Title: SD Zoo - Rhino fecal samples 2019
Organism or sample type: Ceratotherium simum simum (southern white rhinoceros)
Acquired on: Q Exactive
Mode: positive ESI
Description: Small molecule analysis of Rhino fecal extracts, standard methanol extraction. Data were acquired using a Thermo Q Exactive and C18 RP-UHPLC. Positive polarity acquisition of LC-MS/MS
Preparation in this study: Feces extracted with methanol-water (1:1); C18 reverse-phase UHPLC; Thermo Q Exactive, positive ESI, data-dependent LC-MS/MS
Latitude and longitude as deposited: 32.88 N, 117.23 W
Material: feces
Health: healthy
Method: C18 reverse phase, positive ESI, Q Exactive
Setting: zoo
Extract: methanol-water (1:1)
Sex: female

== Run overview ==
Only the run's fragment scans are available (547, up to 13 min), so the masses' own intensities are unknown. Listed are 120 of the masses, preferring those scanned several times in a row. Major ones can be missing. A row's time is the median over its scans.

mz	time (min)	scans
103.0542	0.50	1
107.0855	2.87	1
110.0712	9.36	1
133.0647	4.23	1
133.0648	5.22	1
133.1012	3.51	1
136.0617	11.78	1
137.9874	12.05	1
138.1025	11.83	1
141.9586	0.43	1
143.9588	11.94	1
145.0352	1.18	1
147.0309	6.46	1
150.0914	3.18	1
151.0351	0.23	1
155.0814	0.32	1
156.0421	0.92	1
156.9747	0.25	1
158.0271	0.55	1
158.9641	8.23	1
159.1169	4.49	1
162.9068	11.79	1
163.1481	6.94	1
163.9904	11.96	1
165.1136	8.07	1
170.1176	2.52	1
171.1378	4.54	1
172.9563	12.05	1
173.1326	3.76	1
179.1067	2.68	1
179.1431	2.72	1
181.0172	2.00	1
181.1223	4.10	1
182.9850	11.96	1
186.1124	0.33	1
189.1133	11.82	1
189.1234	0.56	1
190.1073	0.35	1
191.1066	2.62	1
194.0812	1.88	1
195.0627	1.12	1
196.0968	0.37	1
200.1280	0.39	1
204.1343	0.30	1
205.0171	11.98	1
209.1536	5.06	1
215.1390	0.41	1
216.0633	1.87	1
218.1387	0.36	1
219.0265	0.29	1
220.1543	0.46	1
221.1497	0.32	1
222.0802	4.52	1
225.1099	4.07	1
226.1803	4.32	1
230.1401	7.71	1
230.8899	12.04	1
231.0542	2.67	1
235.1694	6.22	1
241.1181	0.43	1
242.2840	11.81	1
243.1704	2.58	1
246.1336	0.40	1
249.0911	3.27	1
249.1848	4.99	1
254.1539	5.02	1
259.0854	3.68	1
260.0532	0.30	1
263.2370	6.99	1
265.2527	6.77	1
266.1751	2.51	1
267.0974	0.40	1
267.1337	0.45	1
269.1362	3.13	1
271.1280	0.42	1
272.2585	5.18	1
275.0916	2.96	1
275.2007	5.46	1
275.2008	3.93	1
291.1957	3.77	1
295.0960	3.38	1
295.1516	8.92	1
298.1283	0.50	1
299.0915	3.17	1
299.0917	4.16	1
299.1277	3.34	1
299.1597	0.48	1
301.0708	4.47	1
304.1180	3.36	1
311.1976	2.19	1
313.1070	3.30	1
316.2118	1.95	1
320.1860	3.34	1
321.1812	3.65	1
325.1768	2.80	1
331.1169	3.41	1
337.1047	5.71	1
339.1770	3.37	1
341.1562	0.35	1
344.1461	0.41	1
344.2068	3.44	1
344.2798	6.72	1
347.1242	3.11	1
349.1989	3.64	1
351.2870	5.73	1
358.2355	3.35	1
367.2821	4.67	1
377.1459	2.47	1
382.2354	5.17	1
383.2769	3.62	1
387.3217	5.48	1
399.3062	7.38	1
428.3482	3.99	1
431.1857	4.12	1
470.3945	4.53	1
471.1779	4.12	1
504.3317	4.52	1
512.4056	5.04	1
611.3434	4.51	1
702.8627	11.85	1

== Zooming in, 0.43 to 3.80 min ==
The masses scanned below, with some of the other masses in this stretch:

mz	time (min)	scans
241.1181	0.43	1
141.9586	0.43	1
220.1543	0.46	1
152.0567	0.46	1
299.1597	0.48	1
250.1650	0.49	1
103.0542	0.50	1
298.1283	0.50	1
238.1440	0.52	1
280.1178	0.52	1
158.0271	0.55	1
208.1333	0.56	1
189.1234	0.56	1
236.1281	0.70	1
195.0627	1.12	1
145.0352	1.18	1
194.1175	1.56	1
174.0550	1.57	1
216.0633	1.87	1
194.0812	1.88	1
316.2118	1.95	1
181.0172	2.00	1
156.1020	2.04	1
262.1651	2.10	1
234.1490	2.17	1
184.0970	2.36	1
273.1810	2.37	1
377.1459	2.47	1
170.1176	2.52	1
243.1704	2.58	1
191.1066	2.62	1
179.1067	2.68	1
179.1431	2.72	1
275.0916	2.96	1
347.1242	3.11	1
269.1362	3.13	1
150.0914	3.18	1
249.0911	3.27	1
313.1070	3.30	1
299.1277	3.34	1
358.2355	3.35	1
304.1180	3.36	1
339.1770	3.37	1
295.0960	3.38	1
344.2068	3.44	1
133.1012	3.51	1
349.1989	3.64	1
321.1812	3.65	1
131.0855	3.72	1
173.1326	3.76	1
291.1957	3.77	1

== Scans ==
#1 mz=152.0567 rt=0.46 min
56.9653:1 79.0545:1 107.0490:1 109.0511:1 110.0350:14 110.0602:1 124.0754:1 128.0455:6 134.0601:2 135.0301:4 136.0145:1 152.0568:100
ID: The ion is C5H6N5O+. Class: Imidazopyrimidines.
Peaks:
- 109.0511 = C4H5N4+ (HNCO lost)
- 110.0350 = C4H4N3O+ (CH2N2 lost)
- 135.0301 = C5H3N4O+ (NH3 lost)
- 152.0568 = C5H6N5O+ precursor

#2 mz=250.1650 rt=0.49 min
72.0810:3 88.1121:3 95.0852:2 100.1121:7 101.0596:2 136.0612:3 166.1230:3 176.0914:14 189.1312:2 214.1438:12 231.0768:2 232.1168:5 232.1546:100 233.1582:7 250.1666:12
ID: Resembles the [M+H]+ spectrum of *NC(C=O)C(O)C(O)C(O)CO with * = one 10:1 alkyl chain (m/z 318.2275); the precursor differs by -C5H8. Formula C11H23NO5, [M+H]+. The scaffold is a hypothesis.
Peaks:
- 88.1121 = C5H14N+ (C6H10O5 lost)
- 95.0852 = C7H11+
- 100.1121 = C6H14N+ (C5H10O5 lost)
- 166.1230 = C10H16NO+
- 176.0914 = C7H14NO4+ (C4H10O lost)
- 214.1438 = C11H20NO3+ (2 H2O lost)
- 232.1546 = C11H22NO4+ (H2O lost)
- 250.1666 = C11H24NO5+ precursor

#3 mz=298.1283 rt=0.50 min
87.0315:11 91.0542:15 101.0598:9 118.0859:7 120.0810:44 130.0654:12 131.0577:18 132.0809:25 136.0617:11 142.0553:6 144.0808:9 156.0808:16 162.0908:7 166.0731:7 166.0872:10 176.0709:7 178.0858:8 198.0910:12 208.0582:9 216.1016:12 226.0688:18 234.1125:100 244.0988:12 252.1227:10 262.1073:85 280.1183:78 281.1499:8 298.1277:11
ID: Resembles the [M+H]+ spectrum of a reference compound (O=CC(NC(Cc1ccccc1)C(=O)O)C(O)C(O)C(O)CO, m/z 328.1391); the precursor differs by -CH2O. Likely C14H19NO6, observed as [M+H]+. The scaffold is a hypothesis.
Peaks:
- 91.0542 = C7H7+
- 120.0810 = C8H10N+ (C6H10O6 lost)
- 130.0654 = C9H8N+ (C5H12O6 lost)
- 132.0809 = C9H10N+ (C5H10O6 lost)
- 144.0808 = C10H10N+ (C4H10O6 lost)
- 156.0808 = C11H10N+
- 162.0908 = C10H12NO+ (C4H8O5 lost)
- 166.0872 = C9H12NO2+ (C5H8O4 lost)
- 178.0858 = C10H12NO2+ (C4H8O4 lost)
- 198.0910 = C13H12NO+
- 216.1016 = C13H14NO2+
- 234.1125 = C13H16NO3+ (CH2O2 + H2O lost)
- 252.1227 = C13H18NO4+ (CH2O2 lost)
- 262.1073 = C14H16NO4+ (2 H2O lost)
- 280.1183 = C14H18NO5+ (H2O lost)
- 298.1277 = C14H20NO6+ precursor

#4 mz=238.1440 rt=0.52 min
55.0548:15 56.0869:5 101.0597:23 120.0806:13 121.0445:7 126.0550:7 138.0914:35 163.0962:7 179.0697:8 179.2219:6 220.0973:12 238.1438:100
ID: The ion is C13H20NO3+.
Ranked candidates for C13H19NO3 [M+H]+:
- 7-Angelylretronecine, CC=C(C)C(=O)OC1CCN2CC=C(CO)C12, p=38%
- CC=C(C)C(=O)OCC1=CCN2CCC(O)C12, p=7%
- CC=C(C)C(=O)OCC1=CCN2CC(O)CC12, p=6%
- CC=C(C)C(=O)OC1CC2C(CO)=CCN2C1, p=5%
- none of these, p=44%
Peaks:
- 55.0548 = C4H7+ (C9H13NO3 lost)
- 101.0597 = C5H9O2+ (C8H11NO lost)
- 120.0806 = C8H10N+ (C5H10O3 lost)
- 126.0550 = C6H8NO2+ (C7H12O lost)
- 138.0914 = C8H12NO+ (C5H8O2 lost)
- 179.0697 = C10H11O3+ (C3H9N lost)
- 238.1438 = C13H20NO3+ precursor

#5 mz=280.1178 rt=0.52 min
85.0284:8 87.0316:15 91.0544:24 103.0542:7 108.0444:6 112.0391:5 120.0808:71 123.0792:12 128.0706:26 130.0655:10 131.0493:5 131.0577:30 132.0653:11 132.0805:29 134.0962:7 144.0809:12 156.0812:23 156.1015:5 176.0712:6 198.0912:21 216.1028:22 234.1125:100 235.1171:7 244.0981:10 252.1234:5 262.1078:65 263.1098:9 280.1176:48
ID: Appears at about the same time as scan 3, and the two masses fit one molecule, C14H19NO6, as [M+H]+ there and [M+H-H2O]+ here. That would make the ion C14H18NO5+.
Peaks:
- 85.0284 = C4H5O2+ (C10H13NO3 lost)
- 91.0544 = C7H7+ (C7H11NO5 lost)
- 103.0542 = C8H7+ (C6H11NO5 lost)
- 108.0444 = C6H6NO+ (C8H12O4 lost)
- 112.0391 = C5H6NO2+ (C9H12O3 lost)
- 120.0808 = C8H10N+ (C6H8O5 lost)
- 128.0706 = C6H10NO2+ (C8H8O3 lost)
- 130.0655 = C9H8N+ (C5H10O5 lost)
- 131.0493 = C9H7O+ (C5H11NO4 lost)
- 132.0653 = C5H10NO3+ (C9H8O2 lost)
- 132.0805 = C9H10N+ (C5H8O5 lost)
- 134.0962 = C9H12N+ (C5H6O5 lost)
- 144.0809 = C10H10N+ (C4H8O5 lost)
- 156.0812 = C11H10N+ (C3H8O5 lost)
- 156.1015 = C8H14NO2+ (C6H4O3 lost)
- 176.0712 = C10H10NO2+ (C4H8O3 lost)
- 198.0912 = C13H12NO+
- 216.1028 = C13H14NO2+ (CH2O2 + H2O lost)
- 234.1125 = C13H16NO3+ (CH2O2 lost)
- 252.1234 = C13H18NO4+ (CO lost)
- 262.1078 = C14H16NO4+ (H2O lost)
- 280.1176 = C14H18NO5+ precursor

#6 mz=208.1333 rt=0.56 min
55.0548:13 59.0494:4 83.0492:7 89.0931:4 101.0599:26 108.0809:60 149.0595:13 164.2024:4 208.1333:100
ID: The ion is C12H18NO2+.
Peaks:
- 55.0548 = C4H7+ (C8H11NO2 lost)
- 59.0494 = C3H7O+ (C9H11NO lost)
- 83.0492 = C5H7O+ (C7H11NO lost)
- 101.0599 = C5H9O2+ (C7H9N lost)
- 108.0809 = C7H10N+ (C5H8O2 lost)
- 149.0595 = C9H9O2+ (C3H9N lost)
- 208.1333 = C12H18NO2+ precursor

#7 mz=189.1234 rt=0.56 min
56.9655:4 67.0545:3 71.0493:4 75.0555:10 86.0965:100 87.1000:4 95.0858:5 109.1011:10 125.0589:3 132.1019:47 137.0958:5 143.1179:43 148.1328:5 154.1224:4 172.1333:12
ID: Likely formula C8H16N2O3 ([M+H]+, ion C8H17N2O3+). Class: Carboxylic acids and derivatives.
Ranked candidates for C8H16N2O3 [M+H]+:
- Gly-Ile, CCC(C)C(NC(=O)CN)C(=O)O, p=17%
- Gly-Leu, CC(C)CC(NC(=O)CN)C(=O)O, p=9%
- none of these, p=74%
Peaks:
- 75.0555 = C2H7N2O+ (C6H10O2 lost)
- 86.0965 = C5H12N+ (C3H5NO3 lost)
- 95.0858 = C7H11+ (CH6N2O3 lost)
- 132.1019 = C6H14NO2+ (C2H3NO lost)
- 143.1179 = C7H15N2O+ (CH2O2 lost)

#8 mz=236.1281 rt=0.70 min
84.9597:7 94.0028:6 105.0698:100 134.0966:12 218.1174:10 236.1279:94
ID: Likely formula C13H17NO3 ([M+H]+, ion C13H18NO3+).
Peaks:
- 105.0698 = C8H9+ (C5H9NO3 lost)
- 134.0966 = C9H12N+ (C4H6O3 lost)
- 218.1174 = C13H16NO2+ (H2O lost)
- 236.1279 = C13H18NO3+ precursor

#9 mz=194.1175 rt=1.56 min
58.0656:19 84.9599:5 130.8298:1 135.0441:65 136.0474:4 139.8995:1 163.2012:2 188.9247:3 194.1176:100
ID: The ion is C11H16NO2+.
Ranked candidates for C11H16NO2 [M]+:
- (4-carboxyphenyl)methyl-trimethylazanium, C[N+](C)(C)Cc1ccc(C(=O)O)cc1, p=32%
- (3-carboxyphenyl)methyl-trimethylazanium, C[N+](C)(C)Cc1cccc(C(=O)O)c1, p=5%
- none of these, p=63%
Peaks:
- 58.0656 = C3H8N+ (C8H8O2 lost)
- 135.0441 = C8H7O2+ (C3H9N lost)
- 194.1176 = C11H16NO2+ precursor

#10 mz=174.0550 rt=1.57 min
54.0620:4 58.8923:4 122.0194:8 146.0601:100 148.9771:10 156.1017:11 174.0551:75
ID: Likely formula C10H7NO2 ([M+H]+, ion C10H8NO2+).
Ranked candidates for C10H7NO2 [M+H]+:
- 2-quinolinecarboxylic acid, O=C(O)c1ccc2ccccc2n1, p=26%
- none of these, p=74%
Peaks:
- 146.0601 = C9H8NO+ (CO lost)
- 174.0551 = C10H8NO2+ precursor

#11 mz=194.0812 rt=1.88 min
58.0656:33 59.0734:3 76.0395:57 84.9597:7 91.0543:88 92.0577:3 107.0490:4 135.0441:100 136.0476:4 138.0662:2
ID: Best structure, with high confidence: Phenylacetylglycine, O=C(O)CNC(=O)Cc1ccccc1 (C10H11NO3, [M+H]+). Class: Carboxylic acids and derivatives.
Ranked candidates for C10H11NO3 [M+H]+:
- Phenylacetylglycine, O=C(O)CNC(=O)Cc1ccccc1, p=91%
- none of these, p=9%
Peaks:
- 58.0656 = C3H8N+ (C7H4O3 lost)
- 76.0395 = C2H6NO2+ (C8H6O lost)
- 91.0543 = C7H7+ benzyl/tropylium
- 107.0490 = C7H7O+ (C3H5NO2 lost)
- 135.0441 = C8H7O2+ (C2H5NO lost)

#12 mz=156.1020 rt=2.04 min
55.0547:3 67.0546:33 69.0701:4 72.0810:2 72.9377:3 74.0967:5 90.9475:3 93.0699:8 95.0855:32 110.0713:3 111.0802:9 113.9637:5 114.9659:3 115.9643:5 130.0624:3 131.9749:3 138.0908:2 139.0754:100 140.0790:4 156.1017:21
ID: The ion is C8H14NO2+.
Peaks:
- 67.0546 = C5H7+ (C3H7NO2 lost)
- 74.0967 = C4H12N+ (C4H2O2 lost)
- 93.0699 = C7H9+ (CH5NO2 lost)
- 95.0855 = C7H11+ (CH3NO2 lost)
- 111.0802 = C7H11O+ (CH3NO lost)
- 139.0754 = C8H11O2+ (NH3 lost)
- 156.1017 = C8H14NO2+ precursor

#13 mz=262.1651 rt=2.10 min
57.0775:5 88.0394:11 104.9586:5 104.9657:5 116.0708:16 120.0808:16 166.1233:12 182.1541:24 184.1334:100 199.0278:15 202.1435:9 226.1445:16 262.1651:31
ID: Likely formula C12H23NO5 ([M+H]+, ion C12H24NO5+).
Peaks:
- 88.0394 = C3H6NO2+ (C9H18O3 lost)
- 116.0708 = C5H10NO2+ (C7H14O3 lost)
- 120.0808 = C8H10N+
- 166.1233 = C10H16NO+
- 182.1541 = C11H20NO+ (CH4O4 lost)
- 184.1334 = C10H18NO2+ (C2H6O3 lost)
- 202.1435 = C10H20NO3+ (C2H4O2 lost)
- 226.1445 = C12H20NO3+ (2 H2O lost)
- 262.1651 = C12H24NO5+ precursor

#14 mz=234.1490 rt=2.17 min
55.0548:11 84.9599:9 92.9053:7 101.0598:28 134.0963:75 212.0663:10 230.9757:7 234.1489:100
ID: The ion is C14H20NO2+.
Ranked candidates:
- O=C(O)CCCC[n+]1ccc2c(c1)CCCC2 as [M]+ (in silico), p=8%
- 4-(3,4-dihydro-1H-isoquinolin-2-yl)pentanoic acid, CC(CCC(=O)O)N1CCc2ccccc2C1 as [M+H]+, p=3%
- O=C(O)CCCC[n+]1cccc2c1CCCC2 as [M]+ (in silico), p=3%
- none of these, p=86%
Peaks:
- 55.0548 = C4H7+ (C10H13NO2 lost)
- 101.0598 = C5H9O2+ (C9H11N lost)
- 134.0963 = C9H12N+ (C5H8O2 lost)
- 234.1489 = C14H20NO2+ precursor

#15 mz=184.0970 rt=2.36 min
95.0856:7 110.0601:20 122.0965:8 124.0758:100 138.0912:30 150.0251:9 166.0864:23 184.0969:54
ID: Likely formula C9H13NO3 ([M+H]+, ion C9H14NO3+).
Ranked candidates for C9H13NO3 [M+H]+:
- CC1(C)OC(=O)C2C(=O)NCCC21, p=7%
- O=C(O)CC12CCCN1C(=O)CC2 (in silico), p=4%
- none of these, p=89%
Peaks:
- 95.0856 = C7H11+ (C2H3NO3 lost)
- 110.0601 = C6H8NO+ (C3H6O2 lost)
- 122.0965 = C8H12N+ (CH2O3 lost)
- 124.0758 = C7H10NO+ (C2H4O2 lost)
- 138.0912 = C8H12NO+ (CH2O2 lost)
- 166.0864 = C9H12NO2+ (H2O lost)
- 184.0969 = C9H14NO3+ precursor

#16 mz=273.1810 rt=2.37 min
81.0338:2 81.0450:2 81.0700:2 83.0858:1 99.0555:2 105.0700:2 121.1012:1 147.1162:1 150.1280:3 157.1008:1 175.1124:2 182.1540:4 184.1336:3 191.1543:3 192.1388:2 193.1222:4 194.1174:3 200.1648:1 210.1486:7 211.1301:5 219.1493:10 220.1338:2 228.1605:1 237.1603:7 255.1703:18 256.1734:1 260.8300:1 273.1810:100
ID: Likely formula C13H24N2O4 ([M+H]+, ion C13H25N2O4+).
Peaks:
- 81.0338 = C5H5O+ (C8H20N2O3 lost)
- 81.0450 = C4H5N2+ (C9H20O4 lost)
- 81.0700 = C6H9+ (C7H16N2O4 lost)
- 83.0858 = C6H11+ (C7H14N2O4 lost)
- 99.0555 = C4H7N2O+ (C9H18O3 lost)
- 105.0700 = C8H9+
- 121.1012 = C9H13+ (C4H12N2O4 lost)
- 147.1162 = C11H15+
- 150.1280 = C10H16N+ (C3H9NO4 lost)
- 157.1008 = C12H13+
- 175.1124 = C12H15O+
- 182.1540 = C11H20NO+ (C2H5NO3 lost)
- 184.1336 = C10H18NO2+ (C3H7NO2 lost)
- 191.1543 = C12H19N2+
- 192.1388 = C12H18NO+
- 193.1222 = C12H17O2+
- 194.1174 = C11H16NO2+
- 200.1648 = C11H22NO2+ (C2H3NO2 lost)
- 210.1486 = C12H20NO2+ (CH5NO2 lost)
- 219.1493 = C13H19N2O+ (3 H2O lost)
- 220.1338 = C13H18NO2+ (2 H2O + NH3 lost)
- 228.1605 = C12H22NO3+ (CH3NO lost)
- 237.1603 = C13H21N2O2+ (2 H2O lost)
- 255.1703 = C13H23N2O3+ (H2O lost)
- 273.1810 = C13H25N2O4+ precursor

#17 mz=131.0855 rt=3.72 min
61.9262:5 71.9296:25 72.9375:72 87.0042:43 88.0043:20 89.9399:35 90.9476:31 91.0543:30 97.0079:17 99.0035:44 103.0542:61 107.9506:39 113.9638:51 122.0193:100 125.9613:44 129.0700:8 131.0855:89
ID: Best ion formula, uncertain: C10H11+. Some main peaks are unassigned, so the spectrum may be mixed.

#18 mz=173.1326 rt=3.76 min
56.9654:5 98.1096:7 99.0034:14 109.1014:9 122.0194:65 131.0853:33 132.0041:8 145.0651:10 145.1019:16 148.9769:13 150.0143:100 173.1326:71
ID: The ion is C13H17+. Some main peaks are unassigned, so the spectrum may be mixed.

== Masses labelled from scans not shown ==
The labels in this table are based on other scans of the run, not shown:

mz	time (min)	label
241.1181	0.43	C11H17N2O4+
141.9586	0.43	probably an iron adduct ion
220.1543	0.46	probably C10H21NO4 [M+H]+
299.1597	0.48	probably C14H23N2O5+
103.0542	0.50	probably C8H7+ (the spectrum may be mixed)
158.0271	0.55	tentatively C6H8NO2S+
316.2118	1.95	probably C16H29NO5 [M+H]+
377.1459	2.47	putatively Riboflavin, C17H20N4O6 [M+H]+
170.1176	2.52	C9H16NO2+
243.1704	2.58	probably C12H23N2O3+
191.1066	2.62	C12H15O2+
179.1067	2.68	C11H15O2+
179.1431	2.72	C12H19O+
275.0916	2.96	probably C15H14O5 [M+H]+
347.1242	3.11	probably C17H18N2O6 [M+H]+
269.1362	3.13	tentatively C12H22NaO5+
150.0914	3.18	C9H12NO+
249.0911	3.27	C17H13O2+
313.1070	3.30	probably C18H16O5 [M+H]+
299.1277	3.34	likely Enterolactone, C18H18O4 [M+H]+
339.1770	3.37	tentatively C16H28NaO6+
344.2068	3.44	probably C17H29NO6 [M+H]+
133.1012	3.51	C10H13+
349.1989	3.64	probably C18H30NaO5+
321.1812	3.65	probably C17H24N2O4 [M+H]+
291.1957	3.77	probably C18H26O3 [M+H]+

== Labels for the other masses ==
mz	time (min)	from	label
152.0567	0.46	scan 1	C5H6N5O+
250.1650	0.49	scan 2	probably C11H23NO5 [M+H]+
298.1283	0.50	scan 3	probably C14H19NO6 [M+H]+
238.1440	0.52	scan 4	C13H20NO3+
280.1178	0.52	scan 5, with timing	probably [M+H-H2O]+ of the molecule that gives 298.1283 (C14H19NO6)
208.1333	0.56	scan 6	C12H18NO2+
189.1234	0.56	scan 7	probably C8H16N2O3 [M+H]+
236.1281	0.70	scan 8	probably C13H17NO3 [M+H]+
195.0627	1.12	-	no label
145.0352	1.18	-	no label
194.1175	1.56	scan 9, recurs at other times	C11H16NO2+ (perhaps background, or a peak's tail)
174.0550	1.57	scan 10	probably C10H7NO2 [M+H]+
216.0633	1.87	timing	probably [M+Na]+ of the molecule that gives 194.0812 (Phenylacetylglycine)
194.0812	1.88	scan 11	Phenylacetylglycine, C10H11NO3 [M+H]+
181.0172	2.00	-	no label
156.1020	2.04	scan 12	C8H14NO2+
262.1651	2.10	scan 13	probably C12H23NO5 [M+H]+
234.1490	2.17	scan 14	C14H20NO2+
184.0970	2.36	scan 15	probably C9H13NO3 [M+H]+
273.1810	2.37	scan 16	probably C13H24N2O4 [M+H]+
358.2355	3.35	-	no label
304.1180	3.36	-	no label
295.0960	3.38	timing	probably [M+H-H2O]+ of the molecule that gives 313.1070 (C18H16O5)
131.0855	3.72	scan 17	tentatively C10H11+ (the spectrum may be mixed)
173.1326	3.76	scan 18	probably C13H17+ (the spectrum may be mixed)

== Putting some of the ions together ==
- At 0.50 min, 2 masses probably come from one molecule, C14H19NO6: 298.1283 [M+H]+ and 280.1178 [M+H-H2O]+.
- At 1.88 min, 2 masses probably come from one molecule, Phenylacetylglycine (C10H11NO3): 194.0812 [M+H]+ and 216.0633 [M+Na]+.
- At 3.30 min, 2 masses probably come from one molecule, C18H16O5: 313.1070 [M+H]+ and 295.0960 [M+H-H2O]+.